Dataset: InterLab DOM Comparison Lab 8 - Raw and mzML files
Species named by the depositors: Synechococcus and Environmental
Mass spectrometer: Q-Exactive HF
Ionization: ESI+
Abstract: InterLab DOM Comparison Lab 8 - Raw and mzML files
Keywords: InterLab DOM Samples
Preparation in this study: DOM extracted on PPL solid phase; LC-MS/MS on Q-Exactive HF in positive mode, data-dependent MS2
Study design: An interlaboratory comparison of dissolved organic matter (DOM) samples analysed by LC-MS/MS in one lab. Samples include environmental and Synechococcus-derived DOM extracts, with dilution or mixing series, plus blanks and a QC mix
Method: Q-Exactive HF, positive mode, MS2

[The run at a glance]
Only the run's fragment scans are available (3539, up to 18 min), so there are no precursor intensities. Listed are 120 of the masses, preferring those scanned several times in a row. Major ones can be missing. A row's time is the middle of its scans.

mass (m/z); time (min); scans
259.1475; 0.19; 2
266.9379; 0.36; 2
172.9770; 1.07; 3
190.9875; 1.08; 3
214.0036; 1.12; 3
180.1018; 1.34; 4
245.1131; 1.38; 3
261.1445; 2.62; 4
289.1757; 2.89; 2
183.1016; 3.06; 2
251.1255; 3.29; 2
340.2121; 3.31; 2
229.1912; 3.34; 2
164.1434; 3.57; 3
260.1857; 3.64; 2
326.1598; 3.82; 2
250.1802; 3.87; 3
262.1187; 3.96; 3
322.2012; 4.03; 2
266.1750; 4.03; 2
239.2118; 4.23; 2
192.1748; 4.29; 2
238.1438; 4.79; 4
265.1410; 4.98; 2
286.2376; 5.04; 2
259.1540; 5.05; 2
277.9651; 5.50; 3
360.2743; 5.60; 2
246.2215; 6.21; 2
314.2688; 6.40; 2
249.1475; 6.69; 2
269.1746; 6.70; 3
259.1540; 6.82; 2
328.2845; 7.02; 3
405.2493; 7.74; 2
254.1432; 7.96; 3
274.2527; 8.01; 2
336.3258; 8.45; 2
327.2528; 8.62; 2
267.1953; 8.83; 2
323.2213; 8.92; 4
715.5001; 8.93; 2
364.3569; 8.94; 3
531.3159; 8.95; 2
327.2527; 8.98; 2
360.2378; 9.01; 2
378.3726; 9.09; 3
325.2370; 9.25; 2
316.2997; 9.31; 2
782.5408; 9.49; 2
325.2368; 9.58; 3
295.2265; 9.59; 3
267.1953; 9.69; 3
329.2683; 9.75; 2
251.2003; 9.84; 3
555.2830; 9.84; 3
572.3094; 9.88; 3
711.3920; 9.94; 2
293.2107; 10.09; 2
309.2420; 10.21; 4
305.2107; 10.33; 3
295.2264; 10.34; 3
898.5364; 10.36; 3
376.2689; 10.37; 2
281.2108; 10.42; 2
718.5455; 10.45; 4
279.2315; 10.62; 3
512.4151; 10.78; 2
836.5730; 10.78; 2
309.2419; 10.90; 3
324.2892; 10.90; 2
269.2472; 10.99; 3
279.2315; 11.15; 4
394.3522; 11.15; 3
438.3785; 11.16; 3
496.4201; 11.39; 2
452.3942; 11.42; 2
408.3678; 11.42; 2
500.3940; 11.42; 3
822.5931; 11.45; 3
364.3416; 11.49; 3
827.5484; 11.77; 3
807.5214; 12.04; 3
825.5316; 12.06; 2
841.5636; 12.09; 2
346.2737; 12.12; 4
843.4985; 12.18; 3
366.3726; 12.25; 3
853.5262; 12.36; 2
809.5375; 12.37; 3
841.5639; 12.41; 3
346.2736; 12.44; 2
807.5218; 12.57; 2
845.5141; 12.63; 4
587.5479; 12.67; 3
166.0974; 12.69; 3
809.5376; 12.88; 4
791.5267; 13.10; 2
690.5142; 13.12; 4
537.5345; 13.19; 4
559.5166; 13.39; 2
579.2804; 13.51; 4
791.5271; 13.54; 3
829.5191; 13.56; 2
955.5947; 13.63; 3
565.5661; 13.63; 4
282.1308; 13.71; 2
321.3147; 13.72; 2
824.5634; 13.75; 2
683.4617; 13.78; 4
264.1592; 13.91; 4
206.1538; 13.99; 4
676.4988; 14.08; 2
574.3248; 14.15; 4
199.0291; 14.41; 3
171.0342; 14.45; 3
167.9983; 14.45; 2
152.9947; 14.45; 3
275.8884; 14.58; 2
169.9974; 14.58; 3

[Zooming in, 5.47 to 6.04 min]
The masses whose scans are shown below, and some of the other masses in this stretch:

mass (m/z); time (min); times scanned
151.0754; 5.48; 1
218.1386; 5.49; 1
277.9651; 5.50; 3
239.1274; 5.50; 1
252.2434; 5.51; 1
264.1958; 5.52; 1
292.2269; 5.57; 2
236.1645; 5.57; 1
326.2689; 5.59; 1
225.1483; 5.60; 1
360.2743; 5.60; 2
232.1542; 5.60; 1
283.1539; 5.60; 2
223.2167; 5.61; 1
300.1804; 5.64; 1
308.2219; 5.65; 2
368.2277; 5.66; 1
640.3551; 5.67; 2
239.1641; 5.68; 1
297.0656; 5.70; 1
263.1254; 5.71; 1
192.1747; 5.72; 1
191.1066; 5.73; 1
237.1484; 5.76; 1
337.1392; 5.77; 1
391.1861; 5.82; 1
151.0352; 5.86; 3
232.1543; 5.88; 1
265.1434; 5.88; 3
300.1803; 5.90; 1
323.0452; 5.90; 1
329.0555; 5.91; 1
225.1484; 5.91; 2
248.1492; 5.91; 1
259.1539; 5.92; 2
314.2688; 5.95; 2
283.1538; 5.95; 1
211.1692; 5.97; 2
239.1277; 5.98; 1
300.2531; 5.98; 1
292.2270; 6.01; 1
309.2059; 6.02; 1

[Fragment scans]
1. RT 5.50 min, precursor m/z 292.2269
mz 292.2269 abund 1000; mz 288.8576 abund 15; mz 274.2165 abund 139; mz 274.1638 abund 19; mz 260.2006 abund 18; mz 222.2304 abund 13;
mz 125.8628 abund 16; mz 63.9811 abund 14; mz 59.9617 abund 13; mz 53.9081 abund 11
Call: Ion formula C18H30NO2+; adduct and structure open. (p = 0.97).
Chance of each structure:
  CC12CCC3C(CCC4C(=O)NCCC43C)C1CCC2O as [M+H]+ (0.12)
  CC12CCC3C(CCC4NC(=O)CCC43C)C1CCC2O as [M+H]+ (0.05)
  CC12CCC3C(CCC45CC34CCC5=O)C1CCC2O as [M+NH4]+ (0.04)
  none of these (0.79)
Peak assignments:
  260.2006 = C17H26NO+
  274.2165 = C18H28NO+
  292.2269 = C18H30NO2+ precursor

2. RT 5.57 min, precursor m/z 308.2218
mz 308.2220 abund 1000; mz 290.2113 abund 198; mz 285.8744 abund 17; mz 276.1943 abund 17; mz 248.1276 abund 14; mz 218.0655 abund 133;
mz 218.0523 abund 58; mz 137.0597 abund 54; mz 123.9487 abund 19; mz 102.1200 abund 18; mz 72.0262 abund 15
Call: Ion formula C18H30NO3+; adduct and structure open. (p = 0.96).
Chance of each structure for C18H29NO3 [M+H]+:
  O=C(O)CC1(CN2CC3(CCCCC3)CC2=O)CCCCC1 (0.20)
  none of these (0.80)
Peak assignments:
  137.0597 = C8H9O2+
  290.2113 = C18H28NO2+
  308.2220 = C18H30NO3+ precursor

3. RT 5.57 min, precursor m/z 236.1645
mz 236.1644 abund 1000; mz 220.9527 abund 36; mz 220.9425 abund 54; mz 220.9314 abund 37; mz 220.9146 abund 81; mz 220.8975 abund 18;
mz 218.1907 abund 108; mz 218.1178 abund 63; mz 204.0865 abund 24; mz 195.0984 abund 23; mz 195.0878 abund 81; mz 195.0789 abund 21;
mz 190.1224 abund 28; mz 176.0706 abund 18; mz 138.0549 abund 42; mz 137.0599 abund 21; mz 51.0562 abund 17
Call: Losses from the precursor: C2H6O to 190.1224.

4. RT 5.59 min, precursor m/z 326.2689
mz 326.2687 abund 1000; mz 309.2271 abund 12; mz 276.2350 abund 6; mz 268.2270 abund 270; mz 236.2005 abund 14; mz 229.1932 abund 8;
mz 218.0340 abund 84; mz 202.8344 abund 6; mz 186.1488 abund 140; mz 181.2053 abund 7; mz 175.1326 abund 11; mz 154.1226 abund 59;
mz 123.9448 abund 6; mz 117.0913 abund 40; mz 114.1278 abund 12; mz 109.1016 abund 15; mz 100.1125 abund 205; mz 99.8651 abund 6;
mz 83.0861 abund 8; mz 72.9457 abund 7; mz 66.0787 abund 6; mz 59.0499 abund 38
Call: Ion formula C19H36NO3+; adduct and structure open. (p = 0.99).
Peak assignments:
  59.0499 = C3H7O+
  100.1125 = C6H14N+
  109.1016 = C8H13+
  114.1278 = C7H16N+
  117.0913 = C6H13O2+
  154.1226 = C9H16NO+
  175.1326 = C9H19O3+
  186.1488 = C10H20NO2+
  236.2005 = C15H26NO+
  268.2270 = C16H30NO2+
  326.2687 = C19H36NO3+ precursor

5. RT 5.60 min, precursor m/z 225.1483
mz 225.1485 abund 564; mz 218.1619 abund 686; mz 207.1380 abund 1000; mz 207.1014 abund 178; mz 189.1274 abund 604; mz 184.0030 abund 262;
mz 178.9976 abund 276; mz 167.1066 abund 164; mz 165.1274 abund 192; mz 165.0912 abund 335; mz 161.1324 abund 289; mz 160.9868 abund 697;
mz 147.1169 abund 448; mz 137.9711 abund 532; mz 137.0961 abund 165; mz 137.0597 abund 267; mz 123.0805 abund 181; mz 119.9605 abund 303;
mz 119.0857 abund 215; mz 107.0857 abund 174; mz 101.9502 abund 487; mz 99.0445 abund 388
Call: Ion formula C13H21O3+; adduct and structure open. (p = 0.99).
Peak assignments:
  99.0445 = C5H7O2+
  107.0857 = C8H11+
  119.0857 = C9H11+
  123.0805 = C8H11O+
  137.0597 = C8H9O2+
  137.0961 = C9H13O+
  147.1169 = C11H15+
  161.1324 = C12H17+
  165.0912 = C10H13O2+
  165.1274 = C11H17O+
  167.1066 = C10H15O2+
  189.1274 = C13H17O+
  207.1380 = C13H19O2+
  225.1485 = C13H21O3+ precursor

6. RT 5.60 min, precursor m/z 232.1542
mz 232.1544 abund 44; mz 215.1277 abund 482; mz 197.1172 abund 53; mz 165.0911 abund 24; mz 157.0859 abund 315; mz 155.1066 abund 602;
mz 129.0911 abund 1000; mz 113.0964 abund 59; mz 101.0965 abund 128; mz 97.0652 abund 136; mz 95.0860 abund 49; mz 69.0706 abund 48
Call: Ion formula C11H22NO4+; adduct and structure open. (p = 1.00).
Peak assignments:
  69.0706 = C5H9+
  95.0860 = C7H11+
  97.0652 = C6H9O+
  101.0965 = C6H13O+
  113.0964 = C7H13O+
  129.0911 = C7H13O2+
  155.1066 = C9H15O2+
  157.0859 = C8H13O3+
  197.1172 = C11H17O3+
  215.1277 = C11H19O4+
  232.1544 = C11H22NO4+ precursor

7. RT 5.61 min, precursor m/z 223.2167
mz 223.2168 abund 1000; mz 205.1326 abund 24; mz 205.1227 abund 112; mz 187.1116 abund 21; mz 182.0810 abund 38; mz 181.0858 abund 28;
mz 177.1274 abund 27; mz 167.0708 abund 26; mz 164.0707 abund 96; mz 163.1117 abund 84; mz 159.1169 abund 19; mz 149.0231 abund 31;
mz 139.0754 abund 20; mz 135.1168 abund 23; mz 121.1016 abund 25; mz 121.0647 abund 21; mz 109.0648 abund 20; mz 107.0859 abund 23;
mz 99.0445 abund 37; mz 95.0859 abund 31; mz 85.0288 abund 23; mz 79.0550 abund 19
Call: No confident match or formula.

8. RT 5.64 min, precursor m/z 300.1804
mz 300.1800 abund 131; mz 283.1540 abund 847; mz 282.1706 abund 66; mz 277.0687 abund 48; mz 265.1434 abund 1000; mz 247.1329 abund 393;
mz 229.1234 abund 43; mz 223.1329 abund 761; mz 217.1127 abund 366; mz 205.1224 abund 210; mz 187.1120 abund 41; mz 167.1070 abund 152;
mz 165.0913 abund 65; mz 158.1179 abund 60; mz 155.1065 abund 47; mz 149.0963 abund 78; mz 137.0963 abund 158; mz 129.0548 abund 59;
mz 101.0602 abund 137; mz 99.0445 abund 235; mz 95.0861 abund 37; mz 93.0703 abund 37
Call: Ion formula C15H26NO5+; adduct and structure open. (p = 1.00).
Peak assignments:
  99.0445 = C5H7O2+
  101.0602 = C5H9O2+
  129.0548 = C6H9O3+
  137.0963 = C9H13O+
  149.0963 = C10H13O+
  155.1065 = C9H15O2+
  158.1179 = C8H16NO2+
  165.0913 = C10H13O2+
  167.1070 = C10H15O2+
  187.1120 = C13H15O+
  205.1224 = C13H17O2+
  223.1329 = C13H19O3+
  229.1234 = C15H17O2+
  247.1329 = C15H19O3+
  265.1434 = C15H21O4+
  282.1706 = C15H24NO4+
  283.1540 = C15H23O5+
  300.1800 = C15H26NO5+ precursor

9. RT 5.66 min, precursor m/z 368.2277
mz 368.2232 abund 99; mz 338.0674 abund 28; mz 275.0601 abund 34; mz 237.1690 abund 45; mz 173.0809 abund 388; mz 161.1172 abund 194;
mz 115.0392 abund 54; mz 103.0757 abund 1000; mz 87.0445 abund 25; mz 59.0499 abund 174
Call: Likely formula C16H30O8 ([M+NH4]+, ion C16H34NO8+). (p = 0.96).
Peak assignments:
  59.0499 = C3H7O+
  103.0757 = C5H11O2+
  115.0392 = C5H7O3+
  161.1172 = C8H17O3+
  173.0809 = C8H13O4+

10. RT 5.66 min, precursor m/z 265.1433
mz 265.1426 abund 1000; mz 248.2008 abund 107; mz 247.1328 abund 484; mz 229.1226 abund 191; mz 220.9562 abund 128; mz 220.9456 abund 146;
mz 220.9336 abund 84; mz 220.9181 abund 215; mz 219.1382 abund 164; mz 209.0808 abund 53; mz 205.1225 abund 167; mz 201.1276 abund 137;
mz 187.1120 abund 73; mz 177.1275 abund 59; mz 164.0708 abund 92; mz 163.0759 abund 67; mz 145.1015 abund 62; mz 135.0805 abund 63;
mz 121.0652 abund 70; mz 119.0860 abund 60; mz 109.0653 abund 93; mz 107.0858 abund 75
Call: Ion formula C15H21O4+; adduct and structure open. (p = 1.00).
Peak assignments:
  107.0858 = C8H11+
  109.0653 = C7H9O+
  119.0860 = C9H11+
  121.0652 = C8H9O+
  135.0805 = C9H11O+
  145.1015 = C11H13+
  163.0759 = C10H11O2+
  177.1275 = C12H17O+
  187.1120 = C13H15O+
  201.1276 = C14H17O+
  205.1225 = C13H17O2+
  209.0808 = C11H13O4+
  219.1382 = C14H19O2+
  229.1226 = C15H17O2+
  247.1328 = C15H19O3+
  265.1426 = C15H21O4+ precursor

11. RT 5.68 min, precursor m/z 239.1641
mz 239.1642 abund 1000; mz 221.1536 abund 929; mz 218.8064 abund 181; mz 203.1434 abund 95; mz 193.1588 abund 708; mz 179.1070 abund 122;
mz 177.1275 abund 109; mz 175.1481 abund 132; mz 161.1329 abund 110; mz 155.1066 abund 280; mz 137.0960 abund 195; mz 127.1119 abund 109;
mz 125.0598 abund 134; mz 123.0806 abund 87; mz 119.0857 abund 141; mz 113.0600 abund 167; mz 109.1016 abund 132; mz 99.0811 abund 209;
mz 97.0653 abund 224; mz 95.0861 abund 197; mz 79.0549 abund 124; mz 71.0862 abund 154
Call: Ion formula C14H23O3+; adduct and structure open. (p = 1.00).
Peak assignments:
  71.0862 = C5H11+
  79.0549 = C6H7+
  95.0861 = C7H11+
  97.0653 = C6H9O+
  99.0811 = C6H11O+
  109.1016 = C8H13+
  113.0600 = C6H9O2+
  119.0857 = C9H11+
  123.0806 = C8H11O+
  125.0598 = C7H9O2+
  127.1119 = C8H15O+
  137.0960 = C9H13O+
  155.1066 = C9H15O2+
  161.1329 = C12H17+
  175.1481 = C13H19+
  177.1275 = C12H17O+
  179.1070 = C11H15O2+
  193.1588 = C13H21O+
  203.1434 = C14H19O+
  221.1536 = C14H21O2+
  239.1642 = C14H23O3+ precursor

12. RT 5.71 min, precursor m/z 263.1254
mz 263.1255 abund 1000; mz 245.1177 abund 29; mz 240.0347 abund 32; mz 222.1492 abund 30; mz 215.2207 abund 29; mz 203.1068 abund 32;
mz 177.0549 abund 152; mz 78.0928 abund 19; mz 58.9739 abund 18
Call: Best ion formula, uncertain: C13H20NaO4+.

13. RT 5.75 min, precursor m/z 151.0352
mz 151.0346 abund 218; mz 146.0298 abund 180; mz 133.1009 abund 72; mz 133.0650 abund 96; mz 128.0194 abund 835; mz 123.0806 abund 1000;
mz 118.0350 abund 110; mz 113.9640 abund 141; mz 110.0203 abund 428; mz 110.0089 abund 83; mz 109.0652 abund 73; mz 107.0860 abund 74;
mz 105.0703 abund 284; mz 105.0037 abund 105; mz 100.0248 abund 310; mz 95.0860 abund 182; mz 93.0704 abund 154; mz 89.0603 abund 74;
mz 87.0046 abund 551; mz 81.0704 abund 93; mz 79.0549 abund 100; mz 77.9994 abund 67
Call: No annotation.

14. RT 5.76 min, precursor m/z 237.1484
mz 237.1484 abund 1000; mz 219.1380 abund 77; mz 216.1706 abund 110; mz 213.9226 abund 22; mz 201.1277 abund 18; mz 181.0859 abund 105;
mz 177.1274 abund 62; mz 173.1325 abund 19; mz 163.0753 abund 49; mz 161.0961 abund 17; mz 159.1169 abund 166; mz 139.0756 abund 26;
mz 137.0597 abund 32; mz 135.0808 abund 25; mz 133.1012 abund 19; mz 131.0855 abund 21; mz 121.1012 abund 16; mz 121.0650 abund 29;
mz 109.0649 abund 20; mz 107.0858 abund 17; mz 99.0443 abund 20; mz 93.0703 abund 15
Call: Likely formula C14H20O3 ([M+H]+, ion C14H21O3+). (p = 0.88).
Peak assignments:
  93.0703 = C7H9+
  99.0443 = C5H7O2+
  107.0858 = C8H11+
  109.0649 = C7H9O+
  121.0650 = C8H9O+
  121.1012 = C9H13+
  131.0855 = C10H11+
  133.1012 = C10H13+
  135.0808 = C9H11O+
  137.0597 = C8H9O2+
  139.0756 = C8H11O2+
  159.1169 = C12H15+
  161.0961 = C11H13O+
  163.0753 = C10H11O2+
  173.1325 = C13H17+
  177.1274 = C12H17O+
  181.0859 = C10H13O3+
  201.1277 = C14H17O+
  219.1380 = C14H19O2+
  237.1484 = C14H21O3+ precursor

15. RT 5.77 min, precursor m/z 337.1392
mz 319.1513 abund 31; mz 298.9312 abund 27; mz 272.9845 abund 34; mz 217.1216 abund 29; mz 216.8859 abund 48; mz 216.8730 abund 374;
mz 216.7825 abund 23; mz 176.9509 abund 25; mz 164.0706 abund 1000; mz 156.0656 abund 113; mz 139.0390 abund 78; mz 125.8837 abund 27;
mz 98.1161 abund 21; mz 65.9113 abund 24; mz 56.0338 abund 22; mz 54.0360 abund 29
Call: Best ion formula, uncertain: C16H21N2O6+. The call may need more than this one scan. (p = 0.66).
Peak assignments:
  139.0390 = C7H7O3+
  156.0656 = C7H10NO3+
  164.0706 = C9H10NO2+

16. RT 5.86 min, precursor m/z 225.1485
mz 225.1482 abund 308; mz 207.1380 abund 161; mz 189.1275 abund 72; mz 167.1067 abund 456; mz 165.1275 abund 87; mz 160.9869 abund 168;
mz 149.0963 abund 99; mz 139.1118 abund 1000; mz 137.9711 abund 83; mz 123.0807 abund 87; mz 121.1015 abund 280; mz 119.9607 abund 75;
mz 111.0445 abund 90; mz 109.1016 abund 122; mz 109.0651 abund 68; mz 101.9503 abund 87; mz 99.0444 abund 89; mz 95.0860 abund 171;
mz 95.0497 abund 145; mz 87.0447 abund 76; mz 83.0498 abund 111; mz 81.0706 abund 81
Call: Ion formula C13H21O3+; adduct and structure open. (p = 1.00).
Peak assignments:
  81.0706 = C6H9+
  83.0498 = C5H7O+
  87.0447 = C4H7O2+
  95.0497 = C6H7O+
  95.0860 = C7H11+
  99.0444 = C5H7O2+
  109.0651 = C7H9O+
  109.1016 = C8H13+
  111.0445 = C6H7O2+
  121.1015 = C9H13+
  123.0807 = C8H11O+
  139.1118 = C9H15O+
  149.0963 = C10H13O+
  165.1275 = C11H17O+
  167.1067 = C10H15O2+
  189.1275 = C13H17O+
  207.1380 = C13H19O2+
  225.1482 = C13H21O3+ precursor

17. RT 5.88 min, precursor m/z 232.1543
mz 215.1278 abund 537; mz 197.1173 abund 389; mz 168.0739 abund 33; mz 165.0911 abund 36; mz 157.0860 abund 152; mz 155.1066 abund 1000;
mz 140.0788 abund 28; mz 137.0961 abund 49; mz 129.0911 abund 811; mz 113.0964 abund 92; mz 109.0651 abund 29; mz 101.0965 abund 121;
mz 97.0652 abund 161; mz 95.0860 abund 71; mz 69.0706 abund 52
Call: Ion formula C11H22NO4+; adduct and structure open. (p = 1.00).
Peak assignments:
  69.0706 = C5H9+
  95.0860 = C7H11+
  97.0652 = C6H9O+
  101.0965 = C6H13O+
  113.0964 = C7H13O+
  129.0911 = C7H13O2+
  137.0961 = C9H13O+
  155.1066 = C9H15O2+
  157.0860 = C8H13O3+
  197.1173 = C11H17O3+
  215.1278 = C11H19O4+

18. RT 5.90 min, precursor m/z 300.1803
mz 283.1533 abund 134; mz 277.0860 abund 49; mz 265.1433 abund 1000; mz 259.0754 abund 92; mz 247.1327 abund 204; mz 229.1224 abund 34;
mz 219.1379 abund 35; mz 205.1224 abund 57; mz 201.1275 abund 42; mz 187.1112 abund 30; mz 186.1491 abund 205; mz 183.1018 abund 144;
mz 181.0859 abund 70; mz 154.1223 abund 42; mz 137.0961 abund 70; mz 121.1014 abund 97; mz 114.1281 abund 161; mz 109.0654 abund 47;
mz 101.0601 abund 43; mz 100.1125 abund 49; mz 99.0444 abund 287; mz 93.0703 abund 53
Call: Ion formula C15H26NO5+; adduct and structure open. (p = 1.00).
Peak assignments:
  93.0703 = C7H9+
  99.0444 = C5H7O2+
  101.0601 = C5H9O2+
  109.0654 = C7H9O+
  121.1014 = C9H13+
  137.0961 = C9H13O+
  154.1223 = C9H16NO+
  181.0859 = C10H13O3+
  183.1018 = C10H15O3+
  186.1491 = C10H20NO2+
  201.1275 = C14H17O+
  205.1224 = C13H17O2+
  247.1327 = C15H19O3+
  265.1433 = C15H21O4+

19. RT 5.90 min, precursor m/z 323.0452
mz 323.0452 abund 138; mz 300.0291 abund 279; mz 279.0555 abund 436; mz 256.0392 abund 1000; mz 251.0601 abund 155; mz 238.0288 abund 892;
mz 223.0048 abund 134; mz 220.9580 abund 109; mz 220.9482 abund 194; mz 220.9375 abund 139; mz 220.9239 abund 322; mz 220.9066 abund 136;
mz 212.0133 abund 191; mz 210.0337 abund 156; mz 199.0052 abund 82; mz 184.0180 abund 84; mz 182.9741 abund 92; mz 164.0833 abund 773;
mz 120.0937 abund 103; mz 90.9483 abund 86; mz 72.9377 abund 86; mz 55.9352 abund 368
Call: Losses from the precursor: CO2 to 279.0555.

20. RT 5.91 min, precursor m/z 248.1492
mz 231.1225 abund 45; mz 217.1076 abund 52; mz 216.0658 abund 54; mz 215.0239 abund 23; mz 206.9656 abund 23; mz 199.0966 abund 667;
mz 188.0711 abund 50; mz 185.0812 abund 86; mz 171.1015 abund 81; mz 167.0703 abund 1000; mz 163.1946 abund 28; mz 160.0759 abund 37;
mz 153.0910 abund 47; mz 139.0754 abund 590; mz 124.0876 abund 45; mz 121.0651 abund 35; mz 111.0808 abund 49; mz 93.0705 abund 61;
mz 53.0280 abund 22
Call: Likely formula C11H18O5 ([M+NH4]+, ion C11H22NO5+). (p = 0.98). Class: Keto acids and derivatives.
Peak assignments:
  93.0705 = C7H9+
  111.0808 = C7H11O+
  139.0754 = C8H11O2+
  153.0910 = C9H13O2+
  167.0703 = C9H11O3+
  171.1015 = C9H15O3+
  185.0812 = C9H13O4+
  199.0966 = C10H15O4+
  217.1076 = C10H17O5+
  231.1225 = C11H19O5+

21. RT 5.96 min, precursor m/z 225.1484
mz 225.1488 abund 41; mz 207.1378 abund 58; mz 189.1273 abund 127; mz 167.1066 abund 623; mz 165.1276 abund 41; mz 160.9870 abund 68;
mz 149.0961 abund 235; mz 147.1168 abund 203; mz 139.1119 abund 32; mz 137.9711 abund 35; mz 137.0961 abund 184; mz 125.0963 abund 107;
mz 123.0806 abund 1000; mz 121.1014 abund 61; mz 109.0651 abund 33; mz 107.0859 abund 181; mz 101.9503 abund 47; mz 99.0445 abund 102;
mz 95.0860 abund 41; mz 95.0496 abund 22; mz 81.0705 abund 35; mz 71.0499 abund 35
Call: Ion formula C13H21O3+; adduct and structure open. (p = 1.00).
Peak assignments:
  95.0860 = C7H11+
  99.0445 = C5H7O2+
  107.0859 = C8H11+
  121.1014 = C9H13+
  123.0806 = C8H11O+
  125.0963 = C8H13O+
  137.0961 = C9H13O+
  147.1168 = C11H15+
  149.0961 = C10H13O+
  165.1276 = C11H17O+
  167.1066 = C10H15O2+
  189.1273 = C13H17O+
  207.1378 = C13H19O2+
  225.1488 = C13H21O3+ precursor

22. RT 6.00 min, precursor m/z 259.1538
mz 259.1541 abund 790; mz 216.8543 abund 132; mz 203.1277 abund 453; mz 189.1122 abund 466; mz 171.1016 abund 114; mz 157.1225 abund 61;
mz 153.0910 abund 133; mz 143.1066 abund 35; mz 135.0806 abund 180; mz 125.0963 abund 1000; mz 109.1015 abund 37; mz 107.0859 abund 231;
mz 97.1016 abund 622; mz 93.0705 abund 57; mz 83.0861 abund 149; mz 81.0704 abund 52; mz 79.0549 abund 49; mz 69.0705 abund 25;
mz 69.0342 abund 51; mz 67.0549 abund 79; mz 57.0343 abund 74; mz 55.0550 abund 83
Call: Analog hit: Diethyl 2-methyl-3-oxosuccinate | CCOC(=O)C(=O)C(C)C(=O)OCC | [M+H]+ | delta +56.0626 | +C4H8. Formula C13H22O5, [M+H]+. Treat the relationship as a lead only.
Peak assignments:
  55.0550 = C4H7+
  57.0343 = C3H5O+
  67.0549 = C5H7+
  69.0342 = C4H5O+
  69.0705 = C5H9+
  79.0549 = C6H7+
  81.0704 = C6H9+
  83.0861 = C6H11+
  93.0705 = C7H9+
  97.1016 = C7H13+
  107.0859 = C8H11+
  125.0963 = C8H13O+
  135.0806 = C9H11O+
  153.0910 = C9H13O2+
  157.1225 = C9H17O2+
  203.1277 = C10H19O4+
  259.1541 = C13H23O5+ precursor

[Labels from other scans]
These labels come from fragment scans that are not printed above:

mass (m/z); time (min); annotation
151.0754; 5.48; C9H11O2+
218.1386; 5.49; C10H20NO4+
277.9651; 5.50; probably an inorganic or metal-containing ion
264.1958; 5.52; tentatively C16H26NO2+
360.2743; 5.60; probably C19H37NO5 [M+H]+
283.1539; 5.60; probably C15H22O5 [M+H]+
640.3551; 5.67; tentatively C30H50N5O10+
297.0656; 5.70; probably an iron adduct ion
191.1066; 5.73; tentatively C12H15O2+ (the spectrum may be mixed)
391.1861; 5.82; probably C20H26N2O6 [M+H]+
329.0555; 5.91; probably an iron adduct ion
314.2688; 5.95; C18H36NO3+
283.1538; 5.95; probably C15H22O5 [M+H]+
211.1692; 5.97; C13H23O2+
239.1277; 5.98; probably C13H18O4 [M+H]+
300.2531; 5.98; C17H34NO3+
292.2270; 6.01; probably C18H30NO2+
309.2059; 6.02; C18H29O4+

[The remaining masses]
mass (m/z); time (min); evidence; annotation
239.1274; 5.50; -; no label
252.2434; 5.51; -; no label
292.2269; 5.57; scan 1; C18H30NO2+
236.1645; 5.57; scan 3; no label
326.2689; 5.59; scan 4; C19H36NO3+
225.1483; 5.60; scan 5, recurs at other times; C13H21O3+ (perhaps background, or a peak's tail)
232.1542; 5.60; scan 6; C11H22NO4+
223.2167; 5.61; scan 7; no label
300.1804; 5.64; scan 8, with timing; probably [M+NH4]+ of the molecule that gives 283.1539 (C15H22O5)
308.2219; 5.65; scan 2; C18H30NO3+
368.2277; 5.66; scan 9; probably C16H30O8 [M+NH4]+
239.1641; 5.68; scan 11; C14H23O3+
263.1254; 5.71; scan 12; tentatively C13H20NaO4+
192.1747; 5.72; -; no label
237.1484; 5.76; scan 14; probably C14H20O3 [M+H]+
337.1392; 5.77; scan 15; tentatively C16H21N2O6+
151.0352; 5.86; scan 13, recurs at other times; no label (perhaps background, or a peak's tail)
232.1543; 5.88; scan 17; C11H22NO4+
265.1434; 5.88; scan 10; C15H21O4+
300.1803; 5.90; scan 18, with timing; probably [M+NH4]+ of the molecule that gives 283.1538 (C15H22O5)
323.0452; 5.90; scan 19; no label
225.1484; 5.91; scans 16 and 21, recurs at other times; C13H21O3+ (perhaps background, or a peak's tail)
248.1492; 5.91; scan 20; probably C11H18O5 [M+NH4]+
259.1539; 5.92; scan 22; probably C13H22O5 [M+H]+

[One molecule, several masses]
- At 5.60 min, 2 masses probably come from one molecule, C15H22O5: 283.1539 [M+H]+ and 300.1804 [M+NH4]+.
- At 5.95 min, 2 masses probably come from one molecule, C15H22O5: 283.1538 [M+H]+ and 300.1803 [M+NH4]+.